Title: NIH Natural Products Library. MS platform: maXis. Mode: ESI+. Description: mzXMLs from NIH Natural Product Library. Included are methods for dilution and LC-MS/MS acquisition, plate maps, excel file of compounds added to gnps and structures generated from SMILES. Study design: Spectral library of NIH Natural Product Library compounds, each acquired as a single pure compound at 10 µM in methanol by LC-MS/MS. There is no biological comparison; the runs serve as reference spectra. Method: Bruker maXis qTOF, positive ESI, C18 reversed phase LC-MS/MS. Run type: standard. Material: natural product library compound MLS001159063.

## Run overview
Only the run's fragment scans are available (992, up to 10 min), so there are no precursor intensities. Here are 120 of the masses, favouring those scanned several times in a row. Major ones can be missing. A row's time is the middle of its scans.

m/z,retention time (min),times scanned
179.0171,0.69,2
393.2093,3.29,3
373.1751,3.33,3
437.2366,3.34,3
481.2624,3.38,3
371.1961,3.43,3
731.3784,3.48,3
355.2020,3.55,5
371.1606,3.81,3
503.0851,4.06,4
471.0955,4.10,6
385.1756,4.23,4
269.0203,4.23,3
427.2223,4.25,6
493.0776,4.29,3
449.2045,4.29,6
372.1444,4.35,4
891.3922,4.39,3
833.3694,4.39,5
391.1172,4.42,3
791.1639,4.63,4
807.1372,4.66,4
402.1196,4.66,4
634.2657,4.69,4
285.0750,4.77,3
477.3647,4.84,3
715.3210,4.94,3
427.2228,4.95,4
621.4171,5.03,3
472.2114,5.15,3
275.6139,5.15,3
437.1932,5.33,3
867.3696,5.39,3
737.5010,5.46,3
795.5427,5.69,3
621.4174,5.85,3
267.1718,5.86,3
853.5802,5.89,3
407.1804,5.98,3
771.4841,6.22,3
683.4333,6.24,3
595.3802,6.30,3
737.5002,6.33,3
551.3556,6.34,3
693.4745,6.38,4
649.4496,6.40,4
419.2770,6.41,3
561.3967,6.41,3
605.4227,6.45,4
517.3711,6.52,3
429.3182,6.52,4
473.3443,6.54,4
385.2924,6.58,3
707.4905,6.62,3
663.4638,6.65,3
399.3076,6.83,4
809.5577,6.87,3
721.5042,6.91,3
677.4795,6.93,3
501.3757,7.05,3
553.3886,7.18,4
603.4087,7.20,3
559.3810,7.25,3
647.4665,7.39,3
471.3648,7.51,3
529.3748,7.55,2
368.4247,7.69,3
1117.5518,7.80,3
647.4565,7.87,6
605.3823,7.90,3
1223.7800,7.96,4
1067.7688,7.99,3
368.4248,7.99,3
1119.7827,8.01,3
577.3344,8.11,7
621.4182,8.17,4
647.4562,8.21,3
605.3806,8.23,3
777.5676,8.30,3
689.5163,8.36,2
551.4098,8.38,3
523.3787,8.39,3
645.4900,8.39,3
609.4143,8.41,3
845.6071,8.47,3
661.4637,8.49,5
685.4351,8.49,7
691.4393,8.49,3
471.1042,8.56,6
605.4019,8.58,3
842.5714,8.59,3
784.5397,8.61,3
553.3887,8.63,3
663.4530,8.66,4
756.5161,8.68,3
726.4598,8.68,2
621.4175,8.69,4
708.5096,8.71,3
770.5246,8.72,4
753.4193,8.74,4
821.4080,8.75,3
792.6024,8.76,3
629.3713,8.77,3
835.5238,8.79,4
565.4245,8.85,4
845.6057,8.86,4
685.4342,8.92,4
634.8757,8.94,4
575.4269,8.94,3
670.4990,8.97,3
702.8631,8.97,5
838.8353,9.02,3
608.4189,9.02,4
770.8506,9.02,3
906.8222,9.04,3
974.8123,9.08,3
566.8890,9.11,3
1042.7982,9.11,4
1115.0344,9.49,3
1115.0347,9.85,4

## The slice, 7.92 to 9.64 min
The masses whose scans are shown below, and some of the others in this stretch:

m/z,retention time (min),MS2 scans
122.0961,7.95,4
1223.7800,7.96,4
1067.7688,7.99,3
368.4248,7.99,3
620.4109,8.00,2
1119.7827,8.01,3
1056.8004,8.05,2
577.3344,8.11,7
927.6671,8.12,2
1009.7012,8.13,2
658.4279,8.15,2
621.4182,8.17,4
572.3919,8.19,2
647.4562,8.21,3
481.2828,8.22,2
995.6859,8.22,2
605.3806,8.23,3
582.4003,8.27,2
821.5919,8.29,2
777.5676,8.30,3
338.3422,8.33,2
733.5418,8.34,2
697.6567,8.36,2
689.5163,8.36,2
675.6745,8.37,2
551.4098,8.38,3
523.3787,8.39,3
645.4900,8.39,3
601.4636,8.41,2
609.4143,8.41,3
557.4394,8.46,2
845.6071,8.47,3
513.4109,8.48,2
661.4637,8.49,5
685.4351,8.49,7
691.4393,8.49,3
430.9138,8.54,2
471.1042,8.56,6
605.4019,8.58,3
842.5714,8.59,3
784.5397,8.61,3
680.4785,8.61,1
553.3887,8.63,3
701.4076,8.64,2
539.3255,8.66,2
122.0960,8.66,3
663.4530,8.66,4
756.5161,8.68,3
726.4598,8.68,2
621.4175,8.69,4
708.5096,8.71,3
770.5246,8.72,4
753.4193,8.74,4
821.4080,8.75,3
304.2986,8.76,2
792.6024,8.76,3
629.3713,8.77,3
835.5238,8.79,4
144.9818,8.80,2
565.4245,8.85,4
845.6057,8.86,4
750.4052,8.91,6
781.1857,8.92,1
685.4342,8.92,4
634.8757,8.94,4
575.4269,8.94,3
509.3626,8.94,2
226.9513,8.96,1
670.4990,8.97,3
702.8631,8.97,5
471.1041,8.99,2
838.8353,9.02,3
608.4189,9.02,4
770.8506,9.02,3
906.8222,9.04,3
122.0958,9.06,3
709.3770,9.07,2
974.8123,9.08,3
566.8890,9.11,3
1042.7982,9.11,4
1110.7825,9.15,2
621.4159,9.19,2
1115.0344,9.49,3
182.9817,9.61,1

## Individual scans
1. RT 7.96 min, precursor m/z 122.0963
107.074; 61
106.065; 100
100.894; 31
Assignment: Ion C8H12N+, likely [M+H]+ of C8H11N; structure open.
Candidates for C8H11N [M+H]+, with the chance of each: N,N-Dimethylaniline, CN(C)c1ccccc1, p=0.49; 2,4,6-Trimethylpyridine, Cc1cc(C)nc(C)c1, p=0.11; none of these, p=0.40
Peak assignments: 106.065: C7H8N+

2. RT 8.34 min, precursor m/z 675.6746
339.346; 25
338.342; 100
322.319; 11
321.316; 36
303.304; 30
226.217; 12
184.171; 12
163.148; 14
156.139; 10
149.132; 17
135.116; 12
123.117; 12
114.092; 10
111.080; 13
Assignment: Ion formula C44H87N2O2+; adduct and structure open. Class: Fatty Acyls.
Peak assignments: 111.080: C7H11O+; 114.092: C6H12NO+; 123.117: C9H15+; 135.116: C10H15+; 149.132: C11H17+; 156.139: C9H18NO+; 163.148: C12H19+; 184.171: C11H22NO+; 226.217: C14H28NO+; 321.316: C22H41O+; 338.342: C22H44NO+

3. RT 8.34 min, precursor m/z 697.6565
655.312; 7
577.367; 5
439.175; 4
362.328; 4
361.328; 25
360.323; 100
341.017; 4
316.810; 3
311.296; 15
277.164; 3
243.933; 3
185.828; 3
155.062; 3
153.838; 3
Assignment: Ion formula C44H86N2NaO2+; adduct and structure open. Another ion of the same compound would help confirm this.
Peak assignments: 311.296: C20H39O2+

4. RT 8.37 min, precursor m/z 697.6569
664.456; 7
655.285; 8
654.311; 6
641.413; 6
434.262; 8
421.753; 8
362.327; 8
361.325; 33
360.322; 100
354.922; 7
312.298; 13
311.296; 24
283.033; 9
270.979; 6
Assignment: Ion formula C44H86N2NaO2+; adduct and structure open. Another ion of the same compound would help confirm this.
Peak assignments: 311.296: C20H39O2+; 360.322: C22H43NNaO+

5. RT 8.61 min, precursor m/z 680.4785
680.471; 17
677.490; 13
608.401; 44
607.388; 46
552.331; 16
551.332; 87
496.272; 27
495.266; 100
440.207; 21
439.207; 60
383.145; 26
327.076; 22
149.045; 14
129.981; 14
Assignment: Likely Tris(2,4-di-tert-butylphenyl)phosphate, CC(C)(C)c1ccc(OP(=O)(Oc2ccc(C(C)(C)C)cc2C(C)(C)C)Oc2ccc(C(C)(C)C)cc2C(C)(C)C)c(C(C)(C)C)c1 (C42H63O4P, [M+NH4]+).
Candidates for C42H63O4P [M+NH4]+, with the chance of each: Tris(2,4-di-tert-butylphenyl)phosphate, CC(C)(C)c1ccc(OP(=O)(Oc2ccc(C(C)(C)C)cc2C(C)(C)C)Oc2ccc(C(C)(C)C)cc2C(C)(C)C)c(C(C)(C)C)c1, p=0.81; none of these, p=0.19
Peak assignments: 327.076: C18H16O4P+; 383.145: C22H24O4P+; 439.207: C26H32O4P+; 495.266: C30H40O4P+; 551.332: C34H48O4P+; 552.331: C33H47NO4P+; 607.388: C38H56O4P+

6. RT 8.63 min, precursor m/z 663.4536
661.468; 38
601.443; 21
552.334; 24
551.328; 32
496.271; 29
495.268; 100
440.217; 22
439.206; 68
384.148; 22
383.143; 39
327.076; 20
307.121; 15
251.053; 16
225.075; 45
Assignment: Elutes with scan 5, and the two masses fit one molecule, C42H63O4P, as [M+NH4]+ there and [M+H]+ here. Tentatively Tris(2,4-di-tert-butylphenyl)phosphate, CC(C)(C)c1ccc(OP(=O)(Oc2ccc(C(C)(C)C)cc2C(C)(C)C)Oc2ccc(C(C)(C)C)cc2C(C)(C)C)c(C(C)(C)C)c1 (C42H63O4P, [M+H]+).
Candidates for C42H63O4P [M+H]+, with the chance of each: Tris(2,4-di-tert-butylphenyl)phosphate, CC(C)(C)c1ccc(OP(=O)(Oc2ccc(C(C)(C)C)cc2C(C)(C)C)Oc2ccc(C(C)(C)C)cc2C(C)(C)C)c(C(C)(C)C)c1, p=0.50; tris(2,5-ditert-butylphenyl) phosphate, CC(C)(C)c1ccc(C(C)(C)C)c(OP(=O)(Oc2cc(C(C)(C)C)ccc2C(C)(C)C)Oc2cc(C(C)(C)C)ccc2C(C)(C)C)c1, p=0.05; tris(3,4-ditert-butylphenyl) phosphate, CC(C)(C)c1ccc(OP(=O)(Oc2ccc(C(C)(C)C)c(C(C)(C)C)c2)Oc2ccc(C(C)(C)C)c(C(C)(C)C)c2)cc1C(C)(C)C, p=0.04; tris(2,3-ditert-butylphenyl) phosphate, CC(C)(C)c1cccc(OP(=O)(Oc2cccc(C(C)(C)C)c2C(C)(C)C)Oc2cccc(C(C)(C)C)c2C(C)(C)C)c1C(C)(C)C, p=0.03; tris(3,5-ditert-butylphenyl) phosphate, CC(C)(C)c1cc(OP(=O)(Oc2cc(C(C)(C)C)cc(C(C)(C)C)c2)Oc2cc(C(C)(C)C)cc(C(C)(C)C)c2)cc(C(C)(C)C)c1, p=0.03; none of these, p=0.35
Peak assignments: 327.076: C18H16O4P+; 383.143: C22H24O4P+; 439.206: C26H32O4P+; 495.268: C30H40O4P+; 551.328: C34H48O4P+

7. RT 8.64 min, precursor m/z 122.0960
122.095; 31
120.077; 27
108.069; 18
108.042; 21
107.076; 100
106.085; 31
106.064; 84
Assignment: Ion formula C8H12N+; adduct and structure open. This scan alone may not settle the call. Some main peaks are unassigned, so the spectrum may be mixed.

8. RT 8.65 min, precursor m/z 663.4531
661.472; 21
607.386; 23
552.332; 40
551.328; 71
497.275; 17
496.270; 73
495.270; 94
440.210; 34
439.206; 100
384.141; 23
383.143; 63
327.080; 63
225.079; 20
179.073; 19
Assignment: Elutes with scan 5, and together they fit one molecule, C42H63O4P, as [M+NH4]+ there and [M+H]+ here. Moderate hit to Tris(2,4-di-tert-butylphenyl)phosphate, CC(C)(C)c1ccc(OP(=O)(Oc2ccc(C(C)(C)C)cc2C(C)(C)C)Oc2ccc(C(C)(C)C)cc2C(C)(C)C)c(C(C)(C)C)c1; C42H63O4P as [M+H]+. The formula is firmer than the structure.
Peak assignments: 383.143: C22H24O4P+; 439.206: C26H32O4P+; 495.270: C30H40O4P+; 551.328: C34H48O4P+

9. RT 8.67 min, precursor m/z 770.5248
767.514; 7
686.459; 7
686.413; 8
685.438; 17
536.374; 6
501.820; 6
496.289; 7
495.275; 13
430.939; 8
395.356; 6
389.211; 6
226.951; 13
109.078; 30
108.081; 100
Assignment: By mass alone: 109.078 C6H9N2+.

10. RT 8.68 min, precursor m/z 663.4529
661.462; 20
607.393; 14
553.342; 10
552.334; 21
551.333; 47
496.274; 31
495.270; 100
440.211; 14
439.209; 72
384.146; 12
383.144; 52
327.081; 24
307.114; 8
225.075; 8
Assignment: Appears at about the same time as scan 5, and together they fit one molecule, C42H63O4P, as [M+NH4]+ there and [M+H]+ here. Tentative: Tris(2,4-di-tert-butylphenyl)phosphate (C42H63O4P, [M+H]+), CC(C)(C)c1ccc(OP(=O)(Oc2ccc(C(C)(C)C)cc2C(C)(C)C)Oc2ccc(C(C)(C)C)cc2C(C)(C)C)c(C(C)(C)C)c1, or a close isomer.
Peak assignments: 383.144: C22H24O4P+; 439.209: C26H32O4P+; 495.270: C30H40O4P+; 551.333: C34H48O4P+; 607.393: C38H56O4P+

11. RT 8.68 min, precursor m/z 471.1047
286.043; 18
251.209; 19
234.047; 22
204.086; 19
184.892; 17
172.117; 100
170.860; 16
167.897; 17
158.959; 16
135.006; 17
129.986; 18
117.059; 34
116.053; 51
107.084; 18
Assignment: Ranked ion formulas (unconfirmed): C19H23N2O10S+ 0.13.

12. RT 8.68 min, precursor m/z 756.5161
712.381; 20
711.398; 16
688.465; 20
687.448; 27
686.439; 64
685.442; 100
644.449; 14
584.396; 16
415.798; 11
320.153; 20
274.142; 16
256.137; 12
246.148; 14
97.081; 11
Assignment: Ranked ion formulas (unconfirmed): C41H75NO9P+ 0.25.

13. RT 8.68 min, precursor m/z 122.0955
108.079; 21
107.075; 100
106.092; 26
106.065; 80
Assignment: Tentatively N,N-Dimethylaniline, CN(C)c1ccccc1 (C8H11N, [M+H]+). Class: Pyridines and derivatives.
Candidates for C8H11N [M+H]+, with the chance of each: N,N-Dimethylaniline, CN(C)c1ccccc1, p=0.58; 2,4,6-Trimethylpyridine, Cc1cc(C)nc(C)c1, p=0.05; none of these, p=0.37
Peak assignments: 106.065: C7H8N+

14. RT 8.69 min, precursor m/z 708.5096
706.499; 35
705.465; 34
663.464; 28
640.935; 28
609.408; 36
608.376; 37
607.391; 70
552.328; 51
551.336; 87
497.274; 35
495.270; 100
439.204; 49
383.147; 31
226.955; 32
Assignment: Unassigned.

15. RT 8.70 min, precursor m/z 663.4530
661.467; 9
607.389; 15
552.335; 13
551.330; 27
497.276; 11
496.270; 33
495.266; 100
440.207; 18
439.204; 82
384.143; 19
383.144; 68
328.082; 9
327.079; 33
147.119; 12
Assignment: Comes out with scan 5, and the two masses fit one molecule, C42H63O4P, as [M+NH4]+ there and [M+H]+ here. C42H63O4P, [M+H]+: Tris(2,4-di-tert-butylphenyl)phosphate or an isomer (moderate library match). CC(C)(C)c1ccc(OP(=O)(Oc2ccc(C(C)(C)C)cc2C(C)(C)C)Oc2ccc(C(C)(C)C)cc2C(C)(C)C)c(C(C)(C)C)c1.
Peak assignments: 383.144: C22H24O4P+; 439.204: C26H32O4P+; 495.266: C30H40O4P+; 551.330: C34H48O4P+; 607.389: C38H56O4P+

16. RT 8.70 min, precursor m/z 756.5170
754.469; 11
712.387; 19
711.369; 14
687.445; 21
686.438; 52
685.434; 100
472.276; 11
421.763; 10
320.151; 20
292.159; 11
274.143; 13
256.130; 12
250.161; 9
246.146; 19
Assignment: Ranked ion formulas (unconfirmed): C41H75NO9P+ 0.11.

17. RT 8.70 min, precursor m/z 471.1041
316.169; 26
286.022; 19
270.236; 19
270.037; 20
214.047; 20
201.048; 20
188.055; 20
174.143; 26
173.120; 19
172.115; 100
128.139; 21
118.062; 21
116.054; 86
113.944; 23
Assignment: Ranked ion formulas (unconfirmed): C23H23N2O5S2+ 0.08.

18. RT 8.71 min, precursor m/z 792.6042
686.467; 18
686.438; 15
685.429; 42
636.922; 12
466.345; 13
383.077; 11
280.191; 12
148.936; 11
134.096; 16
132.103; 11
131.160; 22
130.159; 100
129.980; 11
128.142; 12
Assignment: By mass alone: 130.159 C8H20N+, 128.142 C8H18N+.

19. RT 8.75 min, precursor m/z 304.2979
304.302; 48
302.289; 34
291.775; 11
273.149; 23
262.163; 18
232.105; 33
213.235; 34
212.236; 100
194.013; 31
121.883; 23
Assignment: [M]+ of C21H38N; a weak lead is Benzododecinium, CCCCCCCCCCCC[N+](C)(C)Cc1ccccc1 or something close to it. Some main peaks are unassigned, so the spectrum may be mixed.

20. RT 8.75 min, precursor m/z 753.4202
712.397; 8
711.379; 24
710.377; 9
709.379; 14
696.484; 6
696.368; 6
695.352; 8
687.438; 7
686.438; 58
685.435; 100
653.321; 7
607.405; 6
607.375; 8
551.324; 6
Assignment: Mass differences fit C3H6 to 711.379.

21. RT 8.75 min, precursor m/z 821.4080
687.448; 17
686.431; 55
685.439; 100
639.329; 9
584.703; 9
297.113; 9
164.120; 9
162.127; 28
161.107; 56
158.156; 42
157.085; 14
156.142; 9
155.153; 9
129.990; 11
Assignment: By mass alone: 158.156 C9H20NO+, 155.153 C9H19N2+.

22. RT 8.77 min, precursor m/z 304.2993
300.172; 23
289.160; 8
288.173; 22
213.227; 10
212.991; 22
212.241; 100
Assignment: Best ion formula, uncertain: C21H38N+. Some main peaks are unassigned, so the spectrum may be mixed.

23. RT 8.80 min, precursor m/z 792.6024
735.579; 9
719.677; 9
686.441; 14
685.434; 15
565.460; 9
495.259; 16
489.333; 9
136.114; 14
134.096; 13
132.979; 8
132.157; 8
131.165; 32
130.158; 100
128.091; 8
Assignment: By mass alone: 136.114 C9H14N+, 130.158 C8H20N+.

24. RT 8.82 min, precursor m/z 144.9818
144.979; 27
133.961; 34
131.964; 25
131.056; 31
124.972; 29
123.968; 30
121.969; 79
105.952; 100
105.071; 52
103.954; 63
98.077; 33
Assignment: Reads as inorganic or metal-containing ion. This scan alone may not settle the call.

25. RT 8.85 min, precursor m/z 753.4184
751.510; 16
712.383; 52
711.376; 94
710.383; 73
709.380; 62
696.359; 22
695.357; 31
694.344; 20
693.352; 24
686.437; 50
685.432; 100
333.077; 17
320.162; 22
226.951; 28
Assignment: Mass differences fit C3H6 to 711.376, C3H9N to 694.344.

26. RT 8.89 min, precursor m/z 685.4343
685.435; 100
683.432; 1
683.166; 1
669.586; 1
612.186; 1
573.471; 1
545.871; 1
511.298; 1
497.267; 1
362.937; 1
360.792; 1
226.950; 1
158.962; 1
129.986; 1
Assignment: Best ion formula, uncertain: C42H63NaO4P+. Another ion of the same compound would help confirm this.

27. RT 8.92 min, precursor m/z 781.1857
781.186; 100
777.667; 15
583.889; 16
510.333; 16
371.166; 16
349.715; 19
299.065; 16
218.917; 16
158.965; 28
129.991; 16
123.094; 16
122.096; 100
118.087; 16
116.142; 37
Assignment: By mass alone: 123.094 C7H11N2+, 118.087 C5H12NO2+, 116.142 C7H18N+.

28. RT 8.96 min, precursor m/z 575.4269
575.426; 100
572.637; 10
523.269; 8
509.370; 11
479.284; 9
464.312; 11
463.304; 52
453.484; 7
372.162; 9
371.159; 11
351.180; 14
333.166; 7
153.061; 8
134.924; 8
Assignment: Best ion formula, uncertain: C33H60NaO6+.

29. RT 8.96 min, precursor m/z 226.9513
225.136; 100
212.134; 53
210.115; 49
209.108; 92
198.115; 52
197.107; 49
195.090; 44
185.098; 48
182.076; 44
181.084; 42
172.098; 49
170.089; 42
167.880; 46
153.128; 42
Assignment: Mass differences fit C3H9N to 167.880.

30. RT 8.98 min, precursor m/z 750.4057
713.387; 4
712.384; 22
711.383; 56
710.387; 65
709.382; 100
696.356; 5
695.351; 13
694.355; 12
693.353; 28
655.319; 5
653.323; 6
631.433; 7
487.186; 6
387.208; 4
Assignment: Ranked ion formulas (unconfirmed): C39H60NO13+ 0.19.

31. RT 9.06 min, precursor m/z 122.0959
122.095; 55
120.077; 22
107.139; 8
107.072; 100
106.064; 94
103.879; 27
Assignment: Tentatively N,N-Dimethylaniline, CN(C)c1ccccc1 (C8H11N, [M+H]+).
Candidates for C8H11N [M+H]+, with the chance of each: N,N-Dimethylaniline, CN(C)c1ccccc1, p=0.58; 2,4,6-Trimethylpyridine, Cc1cc(C)nc(C)c1, p=0.05; none of these, p=0.37
Peak assignments: 106.064: C7H8N+; 122.095: C8H12N+ (precursor)

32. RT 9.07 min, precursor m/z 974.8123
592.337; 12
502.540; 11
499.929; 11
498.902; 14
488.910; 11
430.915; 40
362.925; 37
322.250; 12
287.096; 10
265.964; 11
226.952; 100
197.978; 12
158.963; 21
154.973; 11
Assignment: Best ion formula, uncertain: C63H108NO6+. This scan alone may not settle the call. Some main peaks are unassigned, so the spectrum may be mixed.

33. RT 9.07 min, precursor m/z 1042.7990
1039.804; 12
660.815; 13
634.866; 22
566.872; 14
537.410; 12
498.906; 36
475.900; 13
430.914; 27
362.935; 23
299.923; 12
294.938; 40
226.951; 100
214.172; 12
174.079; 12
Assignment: Best ion formula, uncertain: C64H109NNaO8+. Another ion of the same compound would help confirm this. Some main peaks are unassigned, so the spectrum may be mixed.

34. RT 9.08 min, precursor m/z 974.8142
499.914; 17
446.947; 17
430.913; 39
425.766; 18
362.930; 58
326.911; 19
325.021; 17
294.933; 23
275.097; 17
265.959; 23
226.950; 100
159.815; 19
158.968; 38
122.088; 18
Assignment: Best ion formula, uncertain: C63H108NO6+. Some main peaks are unassigned, so the spectrum may be mixed.

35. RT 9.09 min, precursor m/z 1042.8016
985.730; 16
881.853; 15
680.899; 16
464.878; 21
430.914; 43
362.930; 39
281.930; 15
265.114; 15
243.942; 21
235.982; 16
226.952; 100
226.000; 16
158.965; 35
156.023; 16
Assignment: Best ion formula, uncertain: C64H109NNaO8+. Another ion of the same compound would help confirm this. Some main peaks are unassigned, so the spectrum may be mixed.

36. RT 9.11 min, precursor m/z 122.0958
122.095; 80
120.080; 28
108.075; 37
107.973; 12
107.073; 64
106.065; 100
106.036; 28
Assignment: Tentatively N,N-Dimethylaniline, CN(C)c1ccccc1 (C8H11N, [M+H]+).
Candidates for C8H11N [M+H]+, with the chance of each: N,N-Dimethylaniline, CN(C)c1ccccc1, p=0.58; 2,4,6-Trimethylpyridine, Cc1cc(C)nc(C)c1, p=0.05; none of these, p=0.37
Peak assignments: 106.065: C7H8N+; 122.095: C8H12N+ (precursor)

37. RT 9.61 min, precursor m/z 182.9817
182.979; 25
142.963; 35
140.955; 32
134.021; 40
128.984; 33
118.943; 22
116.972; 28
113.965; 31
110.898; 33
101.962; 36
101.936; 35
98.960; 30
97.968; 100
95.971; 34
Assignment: Reads as inorganic or metal-containing ion. This scan alone may not settle the call.

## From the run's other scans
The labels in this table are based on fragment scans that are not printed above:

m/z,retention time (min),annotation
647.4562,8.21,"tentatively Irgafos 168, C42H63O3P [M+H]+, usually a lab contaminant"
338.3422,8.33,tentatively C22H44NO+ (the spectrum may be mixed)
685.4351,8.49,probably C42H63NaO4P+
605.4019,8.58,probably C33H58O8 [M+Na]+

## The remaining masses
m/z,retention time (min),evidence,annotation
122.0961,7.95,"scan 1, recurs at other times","probably C8H11N [M+H]+ (perhaps background, or a peak's tail)"
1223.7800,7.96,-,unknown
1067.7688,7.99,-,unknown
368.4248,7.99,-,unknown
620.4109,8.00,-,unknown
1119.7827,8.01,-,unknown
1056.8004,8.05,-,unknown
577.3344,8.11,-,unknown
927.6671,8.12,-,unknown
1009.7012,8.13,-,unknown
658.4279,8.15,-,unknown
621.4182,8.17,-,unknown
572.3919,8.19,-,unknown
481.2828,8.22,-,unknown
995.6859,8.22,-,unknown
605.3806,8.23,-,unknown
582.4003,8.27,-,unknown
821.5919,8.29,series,"probably a PEG-type polymer or detergent, in a series with steps of C2H4O"
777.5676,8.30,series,"probably a PEG-type polymer or detergent, in a series with steps of C2H4O"
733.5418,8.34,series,"probably a PEG-type polymer or detergent, in a series with steps of C2H4O"
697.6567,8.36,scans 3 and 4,probably C44H86N2NaO2+
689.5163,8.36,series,"probably a PEG-type polymer or detergent, in a series with steps of C2H4O"
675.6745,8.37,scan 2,C44H87N2O2+
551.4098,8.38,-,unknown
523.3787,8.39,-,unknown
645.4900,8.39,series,"probably a PEG-type polymer or detergent, in a series with steps of C2H4O"
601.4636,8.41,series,"probably a PEG-type polymer or detergent, in a series with steps of C2H4O"
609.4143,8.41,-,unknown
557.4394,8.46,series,"probably a PEG-type polymer or detergent, in a series with steps of C2H4O"
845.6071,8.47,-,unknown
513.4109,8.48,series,"probably a PEG-type polymer or detergent, in a series with steps of C2H4O"
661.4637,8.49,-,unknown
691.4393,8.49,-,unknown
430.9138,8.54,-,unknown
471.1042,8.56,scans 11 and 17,unknown
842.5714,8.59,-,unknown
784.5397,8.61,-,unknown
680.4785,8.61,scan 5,"likely Tris(2,4-di-tert-butylphenyl)phosphate, C42H63O4P [M+NH4]+, usually a lab contaminant"
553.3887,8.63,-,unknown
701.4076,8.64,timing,"probably [M+K]+ of the molecule that gives 680.4785 (likely Tris(2,4-di-tert-butylphenyl)phosphate), usually a lab contaminant"
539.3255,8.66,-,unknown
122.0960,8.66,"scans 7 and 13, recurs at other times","tentatively N,N-Dimethylaniline, C8H11N [M+H]+, usually a lab contaminant (perhaps background, or a peak's tail)"
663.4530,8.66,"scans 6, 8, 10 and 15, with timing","probably [M+H]+ of the molecule that gives 680.4785 (likely Tris(2,4-di-tert-butylphenyl)phosphate), usually a lab contaminant"
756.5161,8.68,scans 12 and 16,unknown
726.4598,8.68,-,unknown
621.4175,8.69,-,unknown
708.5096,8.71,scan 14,unknown
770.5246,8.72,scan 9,unknown
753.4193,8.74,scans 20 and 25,unknown
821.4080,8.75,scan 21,unknown
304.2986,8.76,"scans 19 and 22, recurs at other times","tentatively Benzododecinium or an isomer, C21H38N [M]+ (the spectrum may be mixed), usually a lab contaminant (perhaps background, or a peak's tail)"
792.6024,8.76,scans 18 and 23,unknown
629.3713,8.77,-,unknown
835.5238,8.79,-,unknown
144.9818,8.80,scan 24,probably an inorganic or metal-containing ion
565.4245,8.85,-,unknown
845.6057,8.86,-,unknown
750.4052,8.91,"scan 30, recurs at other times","unknown (perhaps background, or a peak's tail)"
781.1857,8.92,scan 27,unknown
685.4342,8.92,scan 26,tentatively C42H63NaO4P+
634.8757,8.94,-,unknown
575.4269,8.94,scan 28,tentatively C33H60NaO6+
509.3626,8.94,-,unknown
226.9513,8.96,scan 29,unknown
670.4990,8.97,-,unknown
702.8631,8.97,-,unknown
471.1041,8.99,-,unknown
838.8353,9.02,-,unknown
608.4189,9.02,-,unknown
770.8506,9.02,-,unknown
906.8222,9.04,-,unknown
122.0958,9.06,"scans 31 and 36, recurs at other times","tentatively N,N-Dimethylaniline, C8H11N [M+H]+, usually a lab contaminant (perhaps background, or a peak's tail)"
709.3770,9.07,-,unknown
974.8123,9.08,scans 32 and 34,tentatively C63H108NO6+ (the spectrum may be mixed)
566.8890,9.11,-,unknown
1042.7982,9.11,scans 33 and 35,tentatively C64H109NNaO8+ (the spectrum may be mixed)
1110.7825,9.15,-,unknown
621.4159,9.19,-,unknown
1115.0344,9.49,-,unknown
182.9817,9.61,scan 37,probably an inorganic or metal-containing ion

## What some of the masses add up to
- At 8.61 min, 3 masses probably come from one molecule, likely Tris(2,4-di-tert-butylphenyl)phosphate (C42H63O4P), usually a lab contaminant: 680.4785 [M+NH4]+, 663.4530 [M+H]+ and 701.4076 [M+K]+.